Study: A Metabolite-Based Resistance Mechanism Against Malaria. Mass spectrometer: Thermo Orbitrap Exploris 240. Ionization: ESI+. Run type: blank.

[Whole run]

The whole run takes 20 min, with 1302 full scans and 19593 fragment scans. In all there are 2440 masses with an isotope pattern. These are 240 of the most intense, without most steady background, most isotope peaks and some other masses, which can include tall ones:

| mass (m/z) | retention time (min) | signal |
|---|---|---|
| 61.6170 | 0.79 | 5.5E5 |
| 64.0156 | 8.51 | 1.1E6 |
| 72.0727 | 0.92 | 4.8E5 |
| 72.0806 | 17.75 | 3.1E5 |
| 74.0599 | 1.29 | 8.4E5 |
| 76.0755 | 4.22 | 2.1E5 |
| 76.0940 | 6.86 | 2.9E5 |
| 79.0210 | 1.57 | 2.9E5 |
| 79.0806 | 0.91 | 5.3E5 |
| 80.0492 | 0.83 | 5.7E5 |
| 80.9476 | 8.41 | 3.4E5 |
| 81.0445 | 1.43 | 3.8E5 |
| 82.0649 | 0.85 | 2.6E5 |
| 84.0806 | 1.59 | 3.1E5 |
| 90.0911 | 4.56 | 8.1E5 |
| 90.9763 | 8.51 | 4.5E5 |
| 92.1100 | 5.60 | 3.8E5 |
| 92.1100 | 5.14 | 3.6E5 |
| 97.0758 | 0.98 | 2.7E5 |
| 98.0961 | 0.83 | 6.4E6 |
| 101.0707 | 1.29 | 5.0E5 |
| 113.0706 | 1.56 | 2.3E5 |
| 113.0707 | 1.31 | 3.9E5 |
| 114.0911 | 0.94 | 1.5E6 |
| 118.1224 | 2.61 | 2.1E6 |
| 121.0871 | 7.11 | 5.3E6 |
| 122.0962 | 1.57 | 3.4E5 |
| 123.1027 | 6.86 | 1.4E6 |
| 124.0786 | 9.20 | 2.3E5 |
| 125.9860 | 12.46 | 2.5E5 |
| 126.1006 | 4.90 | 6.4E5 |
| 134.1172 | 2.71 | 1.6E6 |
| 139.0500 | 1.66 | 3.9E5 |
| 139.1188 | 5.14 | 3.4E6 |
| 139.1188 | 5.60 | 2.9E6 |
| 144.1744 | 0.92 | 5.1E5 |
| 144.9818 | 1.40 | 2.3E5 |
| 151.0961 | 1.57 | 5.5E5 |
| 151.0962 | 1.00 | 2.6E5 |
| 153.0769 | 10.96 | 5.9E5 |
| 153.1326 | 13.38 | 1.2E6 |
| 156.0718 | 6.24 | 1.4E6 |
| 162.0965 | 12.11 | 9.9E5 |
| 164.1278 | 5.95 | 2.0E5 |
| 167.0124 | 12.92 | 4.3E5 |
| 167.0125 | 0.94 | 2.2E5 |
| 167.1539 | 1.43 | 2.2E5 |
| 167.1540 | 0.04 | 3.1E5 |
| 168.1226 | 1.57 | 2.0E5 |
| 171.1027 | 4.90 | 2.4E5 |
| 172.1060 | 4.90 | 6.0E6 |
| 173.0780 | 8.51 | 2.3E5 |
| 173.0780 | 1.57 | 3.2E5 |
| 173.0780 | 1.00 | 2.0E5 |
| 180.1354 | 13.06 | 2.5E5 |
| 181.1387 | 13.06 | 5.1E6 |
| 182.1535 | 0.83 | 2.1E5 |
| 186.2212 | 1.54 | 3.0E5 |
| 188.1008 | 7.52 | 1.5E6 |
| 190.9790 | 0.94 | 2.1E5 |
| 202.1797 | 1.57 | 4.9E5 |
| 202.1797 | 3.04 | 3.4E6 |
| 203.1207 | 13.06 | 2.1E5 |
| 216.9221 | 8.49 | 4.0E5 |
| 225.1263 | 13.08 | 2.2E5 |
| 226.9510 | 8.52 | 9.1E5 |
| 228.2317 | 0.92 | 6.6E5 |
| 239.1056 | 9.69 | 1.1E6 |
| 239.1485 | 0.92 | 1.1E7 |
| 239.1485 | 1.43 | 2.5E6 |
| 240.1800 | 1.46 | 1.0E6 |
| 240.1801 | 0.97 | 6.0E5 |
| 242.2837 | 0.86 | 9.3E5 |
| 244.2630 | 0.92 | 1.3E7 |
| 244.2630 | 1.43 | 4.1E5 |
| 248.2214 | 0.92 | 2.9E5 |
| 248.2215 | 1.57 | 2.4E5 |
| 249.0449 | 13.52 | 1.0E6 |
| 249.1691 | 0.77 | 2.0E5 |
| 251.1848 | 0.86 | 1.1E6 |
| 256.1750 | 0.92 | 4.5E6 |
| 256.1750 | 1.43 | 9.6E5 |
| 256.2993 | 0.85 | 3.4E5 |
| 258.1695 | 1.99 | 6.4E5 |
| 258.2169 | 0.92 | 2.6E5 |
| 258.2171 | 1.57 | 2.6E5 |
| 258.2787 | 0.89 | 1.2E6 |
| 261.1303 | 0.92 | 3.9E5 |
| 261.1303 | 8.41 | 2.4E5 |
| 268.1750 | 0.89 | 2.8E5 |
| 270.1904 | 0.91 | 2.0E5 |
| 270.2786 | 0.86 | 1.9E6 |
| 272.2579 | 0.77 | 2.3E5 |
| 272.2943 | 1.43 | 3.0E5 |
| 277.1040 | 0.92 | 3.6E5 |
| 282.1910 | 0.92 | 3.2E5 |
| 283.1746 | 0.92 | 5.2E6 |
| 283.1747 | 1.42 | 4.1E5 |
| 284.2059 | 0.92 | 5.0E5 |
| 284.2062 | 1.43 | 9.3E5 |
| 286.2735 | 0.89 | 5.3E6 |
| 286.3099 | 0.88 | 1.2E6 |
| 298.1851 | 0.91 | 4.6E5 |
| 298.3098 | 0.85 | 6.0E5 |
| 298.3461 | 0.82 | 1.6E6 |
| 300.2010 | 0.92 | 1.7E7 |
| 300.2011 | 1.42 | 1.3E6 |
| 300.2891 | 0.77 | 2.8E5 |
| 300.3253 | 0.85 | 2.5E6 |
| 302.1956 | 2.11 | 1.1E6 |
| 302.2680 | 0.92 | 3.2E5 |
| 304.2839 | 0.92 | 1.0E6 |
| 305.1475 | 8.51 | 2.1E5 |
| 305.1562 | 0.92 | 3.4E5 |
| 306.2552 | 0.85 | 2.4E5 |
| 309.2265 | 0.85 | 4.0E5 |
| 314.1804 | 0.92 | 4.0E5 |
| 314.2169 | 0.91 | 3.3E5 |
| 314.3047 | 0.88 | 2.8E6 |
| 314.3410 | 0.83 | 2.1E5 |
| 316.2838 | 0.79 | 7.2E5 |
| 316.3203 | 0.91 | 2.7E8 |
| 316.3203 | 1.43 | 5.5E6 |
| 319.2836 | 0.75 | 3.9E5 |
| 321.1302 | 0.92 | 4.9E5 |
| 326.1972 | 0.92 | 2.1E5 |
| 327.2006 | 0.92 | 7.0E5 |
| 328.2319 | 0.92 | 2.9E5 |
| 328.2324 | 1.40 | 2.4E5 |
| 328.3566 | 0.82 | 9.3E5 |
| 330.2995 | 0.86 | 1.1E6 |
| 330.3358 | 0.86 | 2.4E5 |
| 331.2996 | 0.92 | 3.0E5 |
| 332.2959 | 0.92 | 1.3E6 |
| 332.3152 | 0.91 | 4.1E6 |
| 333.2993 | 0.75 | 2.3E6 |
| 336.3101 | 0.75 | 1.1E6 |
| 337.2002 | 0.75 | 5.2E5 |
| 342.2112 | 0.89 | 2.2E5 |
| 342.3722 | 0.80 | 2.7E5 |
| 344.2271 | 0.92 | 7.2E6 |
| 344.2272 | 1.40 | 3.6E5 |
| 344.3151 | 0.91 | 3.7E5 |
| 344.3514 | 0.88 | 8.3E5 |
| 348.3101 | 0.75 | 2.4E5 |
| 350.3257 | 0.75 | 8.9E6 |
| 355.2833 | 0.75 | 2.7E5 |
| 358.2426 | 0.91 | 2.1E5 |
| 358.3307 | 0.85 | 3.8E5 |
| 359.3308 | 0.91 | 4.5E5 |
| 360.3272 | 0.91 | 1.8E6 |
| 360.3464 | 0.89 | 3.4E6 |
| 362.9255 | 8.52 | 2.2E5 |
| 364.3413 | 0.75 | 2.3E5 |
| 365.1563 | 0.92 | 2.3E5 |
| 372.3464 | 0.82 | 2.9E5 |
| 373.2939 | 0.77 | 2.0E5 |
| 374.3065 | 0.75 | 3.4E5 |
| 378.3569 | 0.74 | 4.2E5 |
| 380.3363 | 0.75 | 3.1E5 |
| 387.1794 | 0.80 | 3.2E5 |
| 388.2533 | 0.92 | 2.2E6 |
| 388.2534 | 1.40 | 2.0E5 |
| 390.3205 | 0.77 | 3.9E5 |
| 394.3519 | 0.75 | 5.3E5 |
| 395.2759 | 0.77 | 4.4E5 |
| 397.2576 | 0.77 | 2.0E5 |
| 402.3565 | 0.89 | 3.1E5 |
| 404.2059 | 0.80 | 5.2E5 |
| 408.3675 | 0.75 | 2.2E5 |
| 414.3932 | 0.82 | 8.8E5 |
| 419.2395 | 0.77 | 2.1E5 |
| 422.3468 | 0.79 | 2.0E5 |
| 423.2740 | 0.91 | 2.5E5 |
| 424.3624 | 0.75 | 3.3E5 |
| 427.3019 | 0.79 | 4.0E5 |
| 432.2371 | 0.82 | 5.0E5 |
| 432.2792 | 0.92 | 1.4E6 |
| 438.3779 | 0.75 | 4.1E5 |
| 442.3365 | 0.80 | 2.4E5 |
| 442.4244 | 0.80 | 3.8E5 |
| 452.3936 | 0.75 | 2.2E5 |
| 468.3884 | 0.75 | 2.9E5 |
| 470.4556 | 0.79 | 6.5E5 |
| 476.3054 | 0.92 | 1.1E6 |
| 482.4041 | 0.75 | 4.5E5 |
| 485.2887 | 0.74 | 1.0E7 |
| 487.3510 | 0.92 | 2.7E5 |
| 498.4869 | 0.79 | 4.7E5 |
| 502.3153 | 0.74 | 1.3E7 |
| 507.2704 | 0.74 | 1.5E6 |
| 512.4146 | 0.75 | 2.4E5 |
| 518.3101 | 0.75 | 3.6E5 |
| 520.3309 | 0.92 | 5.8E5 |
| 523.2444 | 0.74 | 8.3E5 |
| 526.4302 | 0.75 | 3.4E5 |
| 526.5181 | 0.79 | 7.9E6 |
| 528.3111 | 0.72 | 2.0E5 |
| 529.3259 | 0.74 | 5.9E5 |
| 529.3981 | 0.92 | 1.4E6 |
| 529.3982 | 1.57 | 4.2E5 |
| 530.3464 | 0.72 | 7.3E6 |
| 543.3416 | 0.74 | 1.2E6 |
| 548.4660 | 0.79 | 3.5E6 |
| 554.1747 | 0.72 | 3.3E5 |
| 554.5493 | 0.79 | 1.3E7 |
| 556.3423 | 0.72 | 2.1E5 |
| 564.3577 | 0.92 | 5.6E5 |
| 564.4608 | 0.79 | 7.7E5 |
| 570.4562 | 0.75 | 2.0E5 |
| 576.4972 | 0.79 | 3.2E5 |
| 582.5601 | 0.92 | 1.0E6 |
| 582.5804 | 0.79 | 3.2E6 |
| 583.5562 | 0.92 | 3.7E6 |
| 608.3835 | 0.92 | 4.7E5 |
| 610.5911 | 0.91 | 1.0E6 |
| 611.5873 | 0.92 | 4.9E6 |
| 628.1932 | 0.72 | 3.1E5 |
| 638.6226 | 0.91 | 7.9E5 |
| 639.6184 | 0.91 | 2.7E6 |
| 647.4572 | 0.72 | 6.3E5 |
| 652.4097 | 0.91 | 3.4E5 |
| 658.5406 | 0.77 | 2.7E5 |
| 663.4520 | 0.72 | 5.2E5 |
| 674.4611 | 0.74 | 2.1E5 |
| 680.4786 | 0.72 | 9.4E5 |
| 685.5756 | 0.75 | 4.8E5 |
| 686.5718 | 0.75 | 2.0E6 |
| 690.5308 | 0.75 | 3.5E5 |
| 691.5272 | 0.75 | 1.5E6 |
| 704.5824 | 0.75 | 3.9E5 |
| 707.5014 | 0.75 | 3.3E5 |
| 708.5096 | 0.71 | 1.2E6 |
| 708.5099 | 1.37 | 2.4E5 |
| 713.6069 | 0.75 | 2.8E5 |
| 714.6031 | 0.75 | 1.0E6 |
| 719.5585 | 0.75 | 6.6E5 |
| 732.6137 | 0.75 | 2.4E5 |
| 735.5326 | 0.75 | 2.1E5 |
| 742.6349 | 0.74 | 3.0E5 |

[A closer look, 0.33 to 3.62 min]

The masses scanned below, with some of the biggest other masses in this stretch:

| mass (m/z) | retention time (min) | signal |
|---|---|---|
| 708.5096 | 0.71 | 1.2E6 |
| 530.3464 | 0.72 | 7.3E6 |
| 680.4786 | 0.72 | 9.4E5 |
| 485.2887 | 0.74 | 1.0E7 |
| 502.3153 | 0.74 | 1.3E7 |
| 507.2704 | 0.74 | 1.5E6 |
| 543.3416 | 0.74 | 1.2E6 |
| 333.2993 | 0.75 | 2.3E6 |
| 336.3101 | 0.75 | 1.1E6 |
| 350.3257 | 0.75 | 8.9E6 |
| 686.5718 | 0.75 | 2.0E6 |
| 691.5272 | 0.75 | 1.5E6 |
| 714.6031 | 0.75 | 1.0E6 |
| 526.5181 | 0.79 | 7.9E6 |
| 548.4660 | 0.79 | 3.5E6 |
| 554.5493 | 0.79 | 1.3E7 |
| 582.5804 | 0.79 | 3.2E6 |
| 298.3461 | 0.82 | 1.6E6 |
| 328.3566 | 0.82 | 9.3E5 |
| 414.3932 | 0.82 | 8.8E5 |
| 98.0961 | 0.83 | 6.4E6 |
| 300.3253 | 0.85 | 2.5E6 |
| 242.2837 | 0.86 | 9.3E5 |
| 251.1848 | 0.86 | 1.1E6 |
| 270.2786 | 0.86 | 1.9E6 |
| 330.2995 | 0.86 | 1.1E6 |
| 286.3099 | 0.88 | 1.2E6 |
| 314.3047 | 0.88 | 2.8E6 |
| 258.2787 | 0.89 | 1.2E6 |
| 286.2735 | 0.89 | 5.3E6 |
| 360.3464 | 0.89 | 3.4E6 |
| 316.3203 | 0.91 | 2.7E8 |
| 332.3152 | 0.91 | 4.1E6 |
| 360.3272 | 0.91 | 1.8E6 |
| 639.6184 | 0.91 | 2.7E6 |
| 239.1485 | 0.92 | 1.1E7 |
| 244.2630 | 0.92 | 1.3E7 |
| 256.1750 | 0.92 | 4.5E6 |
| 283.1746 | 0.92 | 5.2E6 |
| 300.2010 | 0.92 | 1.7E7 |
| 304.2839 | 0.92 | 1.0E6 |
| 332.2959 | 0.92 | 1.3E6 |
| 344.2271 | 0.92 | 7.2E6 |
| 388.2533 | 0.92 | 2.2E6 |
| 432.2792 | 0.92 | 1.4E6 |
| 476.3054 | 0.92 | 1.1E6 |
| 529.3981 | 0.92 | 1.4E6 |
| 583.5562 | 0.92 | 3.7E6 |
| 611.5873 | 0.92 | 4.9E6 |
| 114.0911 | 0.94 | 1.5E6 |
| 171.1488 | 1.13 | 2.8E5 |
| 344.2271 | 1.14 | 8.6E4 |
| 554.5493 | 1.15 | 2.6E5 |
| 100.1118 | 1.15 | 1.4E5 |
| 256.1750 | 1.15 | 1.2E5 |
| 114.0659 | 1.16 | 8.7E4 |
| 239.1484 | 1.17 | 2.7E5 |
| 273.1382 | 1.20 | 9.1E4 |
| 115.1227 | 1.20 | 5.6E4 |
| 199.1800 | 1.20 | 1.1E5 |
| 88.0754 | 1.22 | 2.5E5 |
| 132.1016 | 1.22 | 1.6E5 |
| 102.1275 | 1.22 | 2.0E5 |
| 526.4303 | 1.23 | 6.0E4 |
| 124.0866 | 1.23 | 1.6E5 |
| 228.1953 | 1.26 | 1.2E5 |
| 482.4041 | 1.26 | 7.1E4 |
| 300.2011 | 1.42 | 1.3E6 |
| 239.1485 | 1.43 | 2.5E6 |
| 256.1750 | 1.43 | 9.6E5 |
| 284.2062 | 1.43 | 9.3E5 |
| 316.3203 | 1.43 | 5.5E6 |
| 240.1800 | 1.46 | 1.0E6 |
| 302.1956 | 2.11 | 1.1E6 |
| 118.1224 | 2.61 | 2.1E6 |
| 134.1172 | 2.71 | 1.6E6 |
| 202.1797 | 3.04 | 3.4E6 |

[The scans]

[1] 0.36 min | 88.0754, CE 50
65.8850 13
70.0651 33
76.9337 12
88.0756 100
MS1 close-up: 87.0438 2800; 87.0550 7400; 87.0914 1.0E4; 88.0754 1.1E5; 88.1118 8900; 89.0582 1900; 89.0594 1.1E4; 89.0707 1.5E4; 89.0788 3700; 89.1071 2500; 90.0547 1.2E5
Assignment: Composition C4H10NO+; not identified further. Possibly formed in the source. (p = 1.00).
Annotated peaks: 70.0651 C4H8N+ loss of H2O; 88.0756 C4H10NO+ precursor

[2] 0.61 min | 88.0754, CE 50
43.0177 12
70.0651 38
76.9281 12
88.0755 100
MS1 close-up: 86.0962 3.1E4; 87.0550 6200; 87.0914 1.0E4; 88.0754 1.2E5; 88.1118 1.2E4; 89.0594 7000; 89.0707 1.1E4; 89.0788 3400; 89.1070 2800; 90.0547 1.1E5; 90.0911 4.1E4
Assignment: Ion C4H10NO+, likely [M+H]+ of C4H9NO; structure open. (p = 0.75).
Annotated peaks: 43.0177 C2H3O+ loss of C2H7N; 70.0651 C4H8N+ loss of H2O; 88.0755 C4H10NO+ precursor
Chance of each structure for C4H9NO [M+H]+: 3-aminobut-3-en-2-ol, C=C(N)C(C)O 5%; 2-(1-Aziridinyl)ethanol, OCCN1CC1 5%; (1-methylaziridin-2-yl)methanol, CN1CC1CO 3%; none of these 87%

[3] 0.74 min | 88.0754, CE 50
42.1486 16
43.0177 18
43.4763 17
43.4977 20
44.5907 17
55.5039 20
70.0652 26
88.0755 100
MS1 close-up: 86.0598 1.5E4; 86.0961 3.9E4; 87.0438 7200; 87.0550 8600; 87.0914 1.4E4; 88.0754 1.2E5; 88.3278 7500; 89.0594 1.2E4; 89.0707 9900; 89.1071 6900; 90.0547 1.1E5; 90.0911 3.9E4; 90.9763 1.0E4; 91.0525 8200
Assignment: Ion C4H10NO+, likely [M+H]+ of C4H9NO; structure open.

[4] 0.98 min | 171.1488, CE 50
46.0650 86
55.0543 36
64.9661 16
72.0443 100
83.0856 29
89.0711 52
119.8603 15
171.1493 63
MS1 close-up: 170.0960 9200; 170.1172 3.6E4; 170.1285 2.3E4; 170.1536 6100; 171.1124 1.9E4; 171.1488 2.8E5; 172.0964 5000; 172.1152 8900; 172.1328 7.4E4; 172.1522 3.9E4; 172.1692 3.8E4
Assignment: Best structure, with high confidence: 3-Cyclohexyl-1,1-dimethylurea, CN(C)C(=O)NC1CCCCC1 (C9H18N2O, [M+H]+). (p = 0.92). Likely class: Organic carbonic acids and derivatives.
Annotated peaks: 46.0650 C2H8N+; 55.0543 C4H7+; 72.0443 C3H6NO+ loss of C6H13N; 83.0856 C6H11+ from *C1CCCCC1; 89.0711 C3H9N2O+ loss of C6H10; 171.1493 C9H19N2O+ precursor
Chance of each structure for C9H18N2O [M+H]+: 3-Cyclohexyl-1,1-dimethylurea, CN(C)C(=O)NC1CCCCC1 92%; none of these 8%

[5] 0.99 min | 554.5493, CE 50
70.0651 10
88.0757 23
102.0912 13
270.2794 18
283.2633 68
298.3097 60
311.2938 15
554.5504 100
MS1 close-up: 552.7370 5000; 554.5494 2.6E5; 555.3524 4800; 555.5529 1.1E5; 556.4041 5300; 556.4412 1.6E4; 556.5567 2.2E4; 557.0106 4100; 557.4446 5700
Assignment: Composition C35H72NO3+; not identified further. (p = 0.99).
Annotated peaks: 270.2794 C17H36NO+; 283.2633 C18H35O2+; 298.3097 C19H40NO+; 311.2938 C20H39O2+; 554.5504 C35H72NO3+ precursor

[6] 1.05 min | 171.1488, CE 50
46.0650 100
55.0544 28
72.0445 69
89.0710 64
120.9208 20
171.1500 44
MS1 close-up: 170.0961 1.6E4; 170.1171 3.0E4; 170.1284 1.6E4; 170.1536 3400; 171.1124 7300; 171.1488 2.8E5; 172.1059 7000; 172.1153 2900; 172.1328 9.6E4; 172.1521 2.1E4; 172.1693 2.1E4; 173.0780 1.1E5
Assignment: Ion C9H19N2O+, likely [M+H]+ of C9H18N2O; structure open. (p = 0.99). Likely class: Organic carbonic acids and derivatives.
Annotated peaks: 46.0650 C2H8N+; 55.0544 C4H7+; 72.0445 C3H6NO+ loss of C6H13N; 89.0710 C3H9N2O+ loss of C6H10; 171.1500 C9H19N2O+ precursor
Chance of each structure for C9H18N2O [M+H]+: 3-Cyclohexyl-1,1-dimethylurea, CN(C)C(=O)NC1CCCCC1 19%; none of these 81%

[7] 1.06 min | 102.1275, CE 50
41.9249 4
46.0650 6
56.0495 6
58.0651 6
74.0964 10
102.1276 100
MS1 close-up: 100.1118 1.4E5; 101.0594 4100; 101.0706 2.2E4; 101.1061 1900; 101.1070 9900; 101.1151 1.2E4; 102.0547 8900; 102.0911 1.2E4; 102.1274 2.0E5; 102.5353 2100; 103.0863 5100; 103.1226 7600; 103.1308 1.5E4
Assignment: Ion C6H16N+, likely [M+H]+ of C6H15N; structure open. (p = 0.83). Likely class: Organonitrogen compounds.
Annotated peaks: 46.0650 C2H8N+ loss of C4H8; 58.0651 C3H8N+ loss of C3H8; 74.0964 C4H12N+ loss of C2H4; 102.1276 C6H16N+ precursor
Chance of each structure for C6H15N [M+H]+: Triethylamine, CCN(CC)CC 30%; hexylamine, CCCCCCN 11%; methanidyl(pentan-2-yl)azanium, [CH2-][NH2+]C(C)CCC 5%; none of these 54%

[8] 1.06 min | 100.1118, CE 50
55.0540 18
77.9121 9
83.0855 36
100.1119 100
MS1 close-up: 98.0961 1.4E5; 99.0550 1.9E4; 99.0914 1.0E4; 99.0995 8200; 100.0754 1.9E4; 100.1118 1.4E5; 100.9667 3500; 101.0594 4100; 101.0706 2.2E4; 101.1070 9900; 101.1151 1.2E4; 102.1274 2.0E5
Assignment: Composition C6H14N+; not identified further. (p = 1.00).
Annotated peaks: 55.0540 C4H7+ loss of C2H7N; 83.0855 C6H11+ loss of NH3; 100.1119 C6H14N+ precursor

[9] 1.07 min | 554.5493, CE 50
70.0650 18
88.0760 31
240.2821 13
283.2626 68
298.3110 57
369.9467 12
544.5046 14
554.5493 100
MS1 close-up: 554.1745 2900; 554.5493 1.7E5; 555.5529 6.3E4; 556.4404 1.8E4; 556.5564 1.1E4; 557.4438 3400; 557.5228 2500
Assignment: Best ion formula, uncertain: C35H72NO3+. (p = 0.83).
Annotated peaks: 70.0650 C4H8N+; 88.0760 C4H10NO+; 283.2626 C18H35O2+; 298.3110 C19H40NO+; 554.5493 C35H72NO3+ precursor
Chance of each structure for C35H71NO3 [M+H]+: 2-[2-hydroxyethyl(pentadecyl)amino]ethyl hexadecanoate, CCCCCCCCCCCCCCCC(=O)OCCN(CCO)CCCCCCCCCCCCCCC 10%; none of these 90%

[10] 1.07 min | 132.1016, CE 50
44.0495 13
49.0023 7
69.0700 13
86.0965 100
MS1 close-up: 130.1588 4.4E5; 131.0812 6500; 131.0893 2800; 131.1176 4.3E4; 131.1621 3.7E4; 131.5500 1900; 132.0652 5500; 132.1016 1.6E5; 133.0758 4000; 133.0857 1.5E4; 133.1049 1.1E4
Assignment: Likely Leucine, CC(C)CC(N)C(=O)O or a close isomer (C6H13NO2, [M+H]+). (p = 0.82). Likely class: Carboxylic acids and derivatives.
Annotated peaks: 44.0495 C2H6N+ loss of C4H8O2; 69.0700 C5H9+ loss of CH5NO2; 86.0965 C5H12N+ loss of CH2O2

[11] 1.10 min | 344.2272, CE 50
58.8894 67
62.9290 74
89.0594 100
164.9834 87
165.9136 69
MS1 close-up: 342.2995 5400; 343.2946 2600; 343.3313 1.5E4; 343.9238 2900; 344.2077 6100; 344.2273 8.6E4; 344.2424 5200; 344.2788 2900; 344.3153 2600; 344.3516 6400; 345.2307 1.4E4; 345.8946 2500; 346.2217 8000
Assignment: [M+NH4]+ of C14H30O8; a weak lead is heptaethylene glycol, OCCOCCOCCOCCOCCOCCOCCO or something close to it. Some main peaks are unassigned, so the spectrum may be mixed.

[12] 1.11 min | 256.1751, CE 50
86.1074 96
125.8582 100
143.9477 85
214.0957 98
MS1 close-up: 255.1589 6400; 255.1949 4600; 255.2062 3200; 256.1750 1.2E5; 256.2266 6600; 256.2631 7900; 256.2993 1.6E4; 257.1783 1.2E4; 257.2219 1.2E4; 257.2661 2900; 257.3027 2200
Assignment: Composition C10H26NO6+; not identified further. A better scan would help confirm this. Some main peaks are unassigned, so the spectrum may be mixed.

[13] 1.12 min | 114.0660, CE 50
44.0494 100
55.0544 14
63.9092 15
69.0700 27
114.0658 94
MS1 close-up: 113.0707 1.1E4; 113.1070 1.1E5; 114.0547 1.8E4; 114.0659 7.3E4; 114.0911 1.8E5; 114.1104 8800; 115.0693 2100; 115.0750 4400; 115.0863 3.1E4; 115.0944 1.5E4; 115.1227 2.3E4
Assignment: Ion C4H8N3O+, likely [M+H]+ of C4H7N3O; structure open. (p = 0.73) The spectrum may be mixed.
Annotated peaks: 44.0494 C2H6N+ loss of C2H2N2O; 114.0658 C4H8N3O+ precursor
Chance of each structure for C4H7N3O [M+H]+: Creatinine, CN1CC(=O)NC1=N 26%; none of these 74%

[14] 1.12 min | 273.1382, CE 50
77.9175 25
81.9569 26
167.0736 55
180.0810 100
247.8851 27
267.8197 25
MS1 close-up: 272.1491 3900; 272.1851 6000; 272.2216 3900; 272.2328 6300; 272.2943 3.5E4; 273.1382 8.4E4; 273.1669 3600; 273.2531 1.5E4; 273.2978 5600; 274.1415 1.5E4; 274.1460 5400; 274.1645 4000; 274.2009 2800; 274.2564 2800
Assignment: Composition C19H17N2+; not identified further. A better scan would help confirm this. (p = 0.93).
Annotated peaks: 167.0736 C12H9N+•; 180.0810 C13H10N+ loss of C6H7N

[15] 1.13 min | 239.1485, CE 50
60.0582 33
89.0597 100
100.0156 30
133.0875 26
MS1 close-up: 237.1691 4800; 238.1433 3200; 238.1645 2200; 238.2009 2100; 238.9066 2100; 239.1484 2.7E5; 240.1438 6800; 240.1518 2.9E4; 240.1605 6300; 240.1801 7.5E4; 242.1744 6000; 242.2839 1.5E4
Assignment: Likely pentaethylene glycol, OCCOCCOCCOCCOCCO or a close isomer (C10H22O6, [M+H]+). (p = 0.72). Likely class: Organooxygen compounds.
Annotated peaks: 89.0597 C4H9O2+
Chance of each structure for C10H22O6 [M+H]+: pentaethylene glycol, OCCOCCOCCOCCOCCO 50%; none of these 50%

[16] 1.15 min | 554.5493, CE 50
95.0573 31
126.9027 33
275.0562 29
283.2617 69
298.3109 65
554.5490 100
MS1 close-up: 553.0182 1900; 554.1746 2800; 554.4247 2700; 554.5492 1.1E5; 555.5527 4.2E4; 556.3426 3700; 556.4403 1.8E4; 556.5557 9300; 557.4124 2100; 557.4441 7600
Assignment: Best ion formula, uncertain: C35H72NO3+.

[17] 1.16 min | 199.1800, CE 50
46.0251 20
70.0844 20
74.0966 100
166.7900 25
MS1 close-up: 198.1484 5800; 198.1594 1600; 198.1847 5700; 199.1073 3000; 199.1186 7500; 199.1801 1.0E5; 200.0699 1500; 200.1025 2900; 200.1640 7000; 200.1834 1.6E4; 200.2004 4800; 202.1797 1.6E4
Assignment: Ion C11H23N2O+, likely [M+H]+ of C11H22N2O; structure open. (p = 0.84). Likely class: Organic carbonic acids and derivatives. A better scan would help confirm this.
Annotated peaks: 74.0966 C4H12N+
Chance of each structure for C11H22N2O [M+H]+: 3-cyclohexyl-1,1-diethylurea, CCN(CC)C(=O)NC1CCCCC1 37%; none of these 63%

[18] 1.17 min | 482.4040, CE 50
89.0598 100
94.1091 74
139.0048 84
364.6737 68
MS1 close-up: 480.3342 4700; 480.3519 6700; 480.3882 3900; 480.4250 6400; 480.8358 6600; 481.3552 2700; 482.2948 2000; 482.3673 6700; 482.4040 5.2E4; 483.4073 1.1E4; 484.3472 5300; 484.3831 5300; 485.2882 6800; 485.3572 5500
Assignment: Best ion formula, uncertain: C25H56NO7+. A better scan would help confirm this. Some main peaks are unassigned, so the spectrum may be mixed.

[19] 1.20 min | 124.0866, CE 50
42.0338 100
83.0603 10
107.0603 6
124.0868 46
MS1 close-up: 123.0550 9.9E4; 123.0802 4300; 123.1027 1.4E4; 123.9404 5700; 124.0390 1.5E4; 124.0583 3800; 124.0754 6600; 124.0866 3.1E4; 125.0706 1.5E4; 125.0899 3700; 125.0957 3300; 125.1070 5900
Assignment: Ion C6H10N3+, likely [M+H]+ of C6H9N3; structure open. (p = 0.99).
Annotated peaks: 42.0338 C2H4N+ loss of C4H6N2; 83.0603 C4H7N2+ loss of C2H3N; 107.0603 C6H7N2+ loss of NH3; 124.0868 C6H10N3+ precursor
Chance of each structure for C6H9N3 [M+H]+: 2,4,6-trimethyl-1,3,5-triazine, Cc1nc(C)nc(C)n1 6%; 3,3'-Iminobispropanenitrile, N#CCCNCCC#N 6%; 2,5-dimethylpyrimidin-4-amine, Cc1ncc(C)c(N)n1 3%; none of these 85%

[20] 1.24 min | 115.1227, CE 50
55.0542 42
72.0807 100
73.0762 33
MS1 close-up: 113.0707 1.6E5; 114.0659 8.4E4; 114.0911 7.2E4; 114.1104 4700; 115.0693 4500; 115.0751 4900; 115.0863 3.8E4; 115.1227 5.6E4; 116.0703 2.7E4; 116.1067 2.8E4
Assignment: Ion C6H15N2+, likely [M+H]+ of C6H14N2; structure open. (p = 0.94).
Annotated peaks: 55.0542 C4H7+ loss of C2H8N2; 72.0807 C4H10N+ loss of C2H5N; 73.0762 C3H9N2+ loss of C3H6
Chance of each structure for C6H14N2 [M+H]+: 2,4-dimethyl-1,3-diazinane, CC1CCNC(C)N1 6%; 5-methyl-1,4-diazepane, CC1CCNCCN1 5%; none of these 89%

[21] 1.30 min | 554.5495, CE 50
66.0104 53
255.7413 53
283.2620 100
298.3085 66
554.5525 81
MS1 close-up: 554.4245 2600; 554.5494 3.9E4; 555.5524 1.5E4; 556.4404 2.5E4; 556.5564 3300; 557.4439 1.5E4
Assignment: Composition C35H72NO3+; not identified further. A better scan would help confirm this. (p = 0.95).
Annotated peaks: 66.0104 C4H2O+•; 283.2620 C18H35O2+; 554.5525 C35H72NO3+ precursor
Chance of each structure for C35H71NO3 [M+H]+: 2-[2-hydroxyethyl(pentadecyl)amino]ethyl hexadecanoate, CCCCCCCCCCCCCCCC(=O)OCCN(CCO)CCCCCCCCCCCCCCC 8%; 2-(2-pentadecan-7-yloxyethylamino)ethyl 2-hexyldecanoate, CCCCCCCCC(CCCCCC)OCCNCCOC(=O)C(CCCCCC)CCCCCCCC 3%; none of these 89%

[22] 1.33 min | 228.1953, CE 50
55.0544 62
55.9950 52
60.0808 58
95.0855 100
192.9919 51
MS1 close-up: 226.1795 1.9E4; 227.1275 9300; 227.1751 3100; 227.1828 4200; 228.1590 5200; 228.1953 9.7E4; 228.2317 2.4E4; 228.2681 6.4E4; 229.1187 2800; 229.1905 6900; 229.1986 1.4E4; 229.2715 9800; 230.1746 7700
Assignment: Composition C13H26NO2+; not identified further. (p = 0.95).
Annotated peaks: 55.0544 C4H7+; 60.0808 C3H10N+; 95.0855 C7H11+

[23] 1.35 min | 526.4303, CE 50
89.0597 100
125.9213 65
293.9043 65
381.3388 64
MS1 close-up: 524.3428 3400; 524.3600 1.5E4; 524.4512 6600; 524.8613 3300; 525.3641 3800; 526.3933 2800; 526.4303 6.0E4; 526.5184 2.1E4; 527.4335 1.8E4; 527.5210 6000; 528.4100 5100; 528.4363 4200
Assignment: Best ion formula, uncertain: C27H60NO8+. A better scan would help confirm this.

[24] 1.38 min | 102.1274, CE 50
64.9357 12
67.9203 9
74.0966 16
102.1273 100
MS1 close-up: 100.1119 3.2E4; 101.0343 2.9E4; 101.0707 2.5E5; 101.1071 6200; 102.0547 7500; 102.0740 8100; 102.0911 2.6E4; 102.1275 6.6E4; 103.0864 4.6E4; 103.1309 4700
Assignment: Best ion formula, uncertain: C6H16N+.

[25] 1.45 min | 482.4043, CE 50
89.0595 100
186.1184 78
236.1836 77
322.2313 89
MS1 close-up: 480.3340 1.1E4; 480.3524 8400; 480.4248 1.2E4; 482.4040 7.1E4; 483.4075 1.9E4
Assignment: Composition C25H56NO7+; not identified further. A better scan would help confirm this.

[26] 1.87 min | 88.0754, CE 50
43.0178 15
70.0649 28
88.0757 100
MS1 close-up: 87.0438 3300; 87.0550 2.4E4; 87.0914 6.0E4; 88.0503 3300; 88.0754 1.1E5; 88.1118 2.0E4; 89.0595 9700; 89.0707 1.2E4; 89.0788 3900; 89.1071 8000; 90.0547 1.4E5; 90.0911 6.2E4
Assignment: Ion C4H10NO+, likely [M+H]+ of C4H9NO; structure open. (p = 0.88).
Annotated peaks: 43.0178 C2H3O+ loss of C2H7N; 70.0649 C4H8N+ loss of H2O; 88.0757 C4H10NO+ precursor
Chance of each structure for C4H9NO [M+H]+: Dimethylacetamide, CC(=O)N(C)C 12%; 3-aminobutan-2-one, CC(=O)C(C)N 7%; pyrrolidin-3-ol, OC1CCNC1 4%; 2-(1-Aziridinyl)ethanol, OCCN1CC1 3%; none of these 74%

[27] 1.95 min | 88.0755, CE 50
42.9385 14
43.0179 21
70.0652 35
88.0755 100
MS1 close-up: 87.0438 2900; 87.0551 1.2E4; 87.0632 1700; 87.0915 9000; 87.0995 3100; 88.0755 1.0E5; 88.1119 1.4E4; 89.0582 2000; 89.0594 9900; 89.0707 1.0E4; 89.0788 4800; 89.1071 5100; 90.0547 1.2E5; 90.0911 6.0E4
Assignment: Ion C4H10NO+, likely [M+H]+ of C4H9NO; structure open. (p = 0.73).
Annotated peaks: 43.0179 C2H3O+ loss of C2H7N; 70.0652 C4H8N+ loss of H2O; 88.0755 C4H10NO+ precursor
Chance of each structure for C4H9NO [M+H]+: 2-(1-Aziridinyl)ethanol, OCCN1CC1 13%; 3-aminobut-3-en-2-ol, C=C(N)C(C)O 5%; (1-methylaziridin-2-yl)methanol, CN1CC1CO 4%; none of these 78%

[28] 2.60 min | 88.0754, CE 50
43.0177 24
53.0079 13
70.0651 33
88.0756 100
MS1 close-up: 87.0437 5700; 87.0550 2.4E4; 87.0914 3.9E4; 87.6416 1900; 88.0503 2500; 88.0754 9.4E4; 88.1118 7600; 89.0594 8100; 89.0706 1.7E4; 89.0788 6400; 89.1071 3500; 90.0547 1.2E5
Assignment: Ion C4H10NO+, likely [M+H]+ of C4H9NO; structure open. (p = 0.73).
Annotated peaks: 43.0177 C2H3O+ loss of C2H7N; 70.0651 C4H8N+ loss of H2O; 88.0756 C4H10NO+ precursor
Chance of each structure for C4H9NO [M+H]+: 2-(1-Aziridinyl)ethanol, OCCN1CC1 13%; 3-aminobut-3-en-2-ol, C=C(N)C(C)O 4%; (1-methylaziridin-2-yl)methanol, CN1CC1CO 3%; none of these 80%

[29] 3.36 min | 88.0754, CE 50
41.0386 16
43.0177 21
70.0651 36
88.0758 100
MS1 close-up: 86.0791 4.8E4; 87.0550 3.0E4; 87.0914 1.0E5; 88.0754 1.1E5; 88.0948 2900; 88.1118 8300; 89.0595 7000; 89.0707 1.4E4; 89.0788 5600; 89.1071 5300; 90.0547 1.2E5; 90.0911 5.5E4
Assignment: Ion C4H10NO+, likely [M+H]+ of C4H9NO; structure open. (p = 0.97).
Annotated peaks: 41.0386 C3H5+ loss of CH5NO; 43.0177 C2H3O+ loss of C2H7N; 70.0651 C4H8N+ loss of H2O; 88.0758 C4H10NO+ precursor
Chance of each structure for C4H9NO [M+H]+: 2-(1-Aziridinyl)ethanol, OCCN1CC1 21%; Dimethylacetamide, CC(=O)N(C)C 5%; pyrrolidin-3-ol, OC1CCNC1 5%; 2-methylazetidin-2-ol, CC1(O)CCN1 3%; none of these 66%

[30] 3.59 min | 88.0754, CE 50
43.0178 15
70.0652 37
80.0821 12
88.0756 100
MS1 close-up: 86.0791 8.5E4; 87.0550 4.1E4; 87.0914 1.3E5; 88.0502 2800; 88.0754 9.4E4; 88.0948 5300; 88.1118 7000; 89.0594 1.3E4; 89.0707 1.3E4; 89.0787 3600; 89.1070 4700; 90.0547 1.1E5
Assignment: Composition C4H10NO+; not identified further. (p = 0.93).
Annotated peaks: 43.0178 C2H3O+ loss of C2H7N; 70.0652 C4H8N+ loss of H2O; 88.0756 C4H10NO+ precursor

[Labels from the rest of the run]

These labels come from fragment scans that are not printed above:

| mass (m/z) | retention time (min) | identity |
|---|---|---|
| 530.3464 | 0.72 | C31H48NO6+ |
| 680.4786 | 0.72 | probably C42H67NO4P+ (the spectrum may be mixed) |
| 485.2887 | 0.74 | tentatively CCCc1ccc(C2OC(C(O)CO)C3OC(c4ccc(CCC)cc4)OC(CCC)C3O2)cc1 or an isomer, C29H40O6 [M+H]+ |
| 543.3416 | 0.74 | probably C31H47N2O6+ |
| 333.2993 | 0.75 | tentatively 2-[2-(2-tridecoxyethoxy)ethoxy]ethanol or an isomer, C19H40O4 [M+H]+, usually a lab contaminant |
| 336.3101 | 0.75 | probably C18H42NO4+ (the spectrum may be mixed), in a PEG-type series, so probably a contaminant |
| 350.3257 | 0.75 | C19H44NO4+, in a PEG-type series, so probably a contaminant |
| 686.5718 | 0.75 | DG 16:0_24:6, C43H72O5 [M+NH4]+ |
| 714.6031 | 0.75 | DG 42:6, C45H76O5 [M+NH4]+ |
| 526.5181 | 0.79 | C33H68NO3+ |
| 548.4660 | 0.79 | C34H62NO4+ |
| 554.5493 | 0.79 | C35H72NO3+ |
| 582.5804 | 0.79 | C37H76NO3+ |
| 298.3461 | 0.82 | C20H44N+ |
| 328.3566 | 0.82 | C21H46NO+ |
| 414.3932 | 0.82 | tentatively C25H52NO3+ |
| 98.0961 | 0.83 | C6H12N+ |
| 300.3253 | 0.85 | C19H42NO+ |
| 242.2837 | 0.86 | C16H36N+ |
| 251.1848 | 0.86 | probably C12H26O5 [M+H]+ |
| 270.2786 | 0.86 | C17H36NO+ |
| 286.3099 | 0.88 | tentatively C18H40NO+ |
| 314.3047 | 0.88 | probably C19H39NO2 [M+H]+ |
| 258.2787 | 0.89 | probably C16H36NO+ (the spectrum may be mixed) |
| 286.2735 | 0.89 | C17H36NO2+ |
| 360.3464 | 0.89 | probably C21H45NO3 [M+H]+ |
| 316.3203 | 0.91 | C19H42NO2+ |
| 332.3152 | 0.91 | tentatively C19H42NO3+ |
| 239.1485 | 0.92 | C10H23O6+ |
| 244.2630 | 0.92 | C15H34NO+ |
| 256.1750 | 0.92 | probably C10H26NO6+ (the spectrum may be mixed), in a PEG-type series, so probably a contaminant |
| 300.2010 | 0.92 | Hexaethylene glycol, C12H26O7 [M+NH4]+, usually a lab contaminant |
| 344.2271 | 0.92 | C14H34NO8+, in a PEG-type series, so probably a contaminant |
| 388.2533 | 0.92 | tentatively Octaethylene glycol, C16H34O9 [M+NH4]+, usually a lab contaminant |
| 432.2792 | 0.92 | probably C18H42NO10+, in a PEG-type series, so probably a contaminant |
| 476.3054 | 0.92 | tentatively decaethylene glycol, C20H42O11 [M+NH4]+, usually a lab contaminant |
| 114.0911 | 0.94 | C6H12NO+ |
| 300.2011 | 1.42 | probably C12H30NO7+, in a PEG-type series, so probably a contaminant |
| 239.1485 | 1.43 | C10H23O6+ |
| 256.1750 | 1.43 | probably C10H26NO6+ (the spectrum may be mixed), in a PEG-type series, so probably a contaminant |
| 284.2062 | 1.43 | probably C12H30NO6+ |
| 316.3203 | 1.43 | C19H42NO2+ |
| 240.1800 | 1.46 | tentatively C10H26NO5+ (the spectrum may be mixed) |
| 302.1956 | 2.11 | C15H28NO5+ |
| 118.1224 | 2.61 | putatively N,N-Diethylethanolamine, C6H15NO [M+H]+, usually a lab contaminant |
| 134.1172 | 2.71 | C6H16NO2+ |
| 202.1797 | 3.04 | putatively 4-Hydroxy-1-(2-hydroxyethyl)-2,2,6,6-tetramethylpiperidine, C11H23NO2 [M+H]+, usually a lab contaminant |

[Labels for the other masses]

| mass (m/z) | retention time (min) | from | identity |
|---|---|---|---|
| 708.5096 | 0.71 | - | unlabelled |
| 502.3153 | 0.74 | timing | probably [M+NH4]+ of the molecule that gives 485.2887 (C29H40O6) |
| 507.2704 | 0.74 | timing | probably [M+Na]+ of the molecule that gives 485.2887 (C29H40O6) |
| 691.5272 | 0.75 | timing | probably [M+Na]+ of the molecule that gives 686.5718 (DG 16:0_24:6) |
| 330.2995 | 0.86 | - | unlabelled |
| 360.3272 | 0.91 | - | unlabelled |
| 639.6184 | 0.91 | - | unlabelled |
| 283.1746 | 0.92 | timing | probably [M+H]+ of the molecule that gives 300.2010 (Hexaethylene glycol), usually a lab contaminant |
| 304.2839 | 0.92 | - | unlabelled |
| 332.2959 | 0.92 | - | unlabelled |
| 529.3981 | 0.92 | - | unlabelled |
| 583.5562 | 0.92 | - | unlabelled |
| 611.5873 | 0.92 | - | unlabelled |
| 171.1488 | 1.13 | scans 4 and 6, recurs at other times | 3-Cyclohexyl-1,1-dimethylurea, C9H18N2O [M+H]+ (perhaps background, or a peak's tail) |
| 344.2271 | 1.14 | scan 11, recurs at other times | tentatively heptaethylene glycol or an isomer, C14H30O8 [M+NH4]+ (the spectrum may be mixed), usually a lab contaminant (perhaps background, or a peak's tail) |
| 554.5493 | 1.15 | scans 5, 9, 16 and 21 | C35H72NO3+ |
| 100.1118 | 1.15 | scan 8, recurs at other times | C6H14N+ (perhaps background, or a peak's tail) |
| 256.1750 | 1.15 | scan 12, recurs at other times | probably C10H26NO6+ (the spectrum may be mixed) (perhaps background, or a peak's tail) |
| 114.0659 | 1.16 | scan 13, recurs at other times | probably C4H7N3O [M+H]+ (the spectrum may be mixed) (perhaps background, or a peak's tail) |
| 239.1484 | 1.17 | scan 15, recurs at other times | likely pentaethylene glycol or an isomer, C10H22O6 [M+H]+, usually a lab contaminant (perhaps background, or a peak's tail) |
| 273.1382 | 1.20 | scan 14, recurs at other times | probably C19H17N2+ (perhaps background, or a peak's tail) |
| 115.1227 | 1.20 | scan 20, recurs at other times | probably C6H14N2 [M+H]+ (perhaps background, or a peak's tail) |
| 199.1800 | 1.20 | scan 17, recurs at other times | probably C11H22N2O [M+H]+ (perhaps background, or a peak's tail) |
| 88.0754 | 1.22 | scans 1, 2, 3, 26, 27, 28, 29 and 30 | probably C4H9NO [M+H]+ |
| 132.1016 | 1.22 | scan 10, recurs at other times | likely Leucine or an isomer, C6H13NO2 [M+H]+ (perhaps background, or a peak's tail) |
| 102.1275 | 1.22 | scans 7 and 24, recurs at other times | probably C6H15N [M+H]+ (perhaps background, or a peak's tail) |
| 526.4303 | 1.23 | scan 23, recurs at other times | tentatively C27H60NO8+ (perhaps background, or a peak's tail) |
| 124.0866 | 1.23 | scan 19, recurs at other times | probably C6H9N3 [M+H]+ (perhaps background, or a peak's tail) |
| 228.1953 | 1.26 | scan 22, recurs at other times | C13H26NO2+ (perhaps background, or a peak's tail) |
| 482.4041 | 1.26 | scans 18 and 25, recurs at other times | tentatively C25H56NO7+ (the spectrum may be mixed) (perhaps background, or a peak's tail) |

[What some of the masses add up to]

- At 0.74 min, 3 masses probably come from one molecule, tentatively CCCc1ccc(C2OC(C(O)CO)C3OC(c4ccc(CCC)cc4)OC(CCC)C3O2)cc1 or an isomer (C29H40O6): 485.2887 [M+H]+, 507.2704 [M+Na]+ and 502.3153 [M+NH4]+.
- At 0.75 min, 2 masses probably come from one molecule, DG 16:0_24:6 (C43H72O5): 686.5718 [M+NH4]+ and 691.5272 [M+Na]+.
- At 0.92 min, 2 masses probably come from one molecule, Hexaethylene glycol (C12H26O7), usually a lab contaminant: 300.2010 [M+NH4]+ and 283.1746 [M+H]+.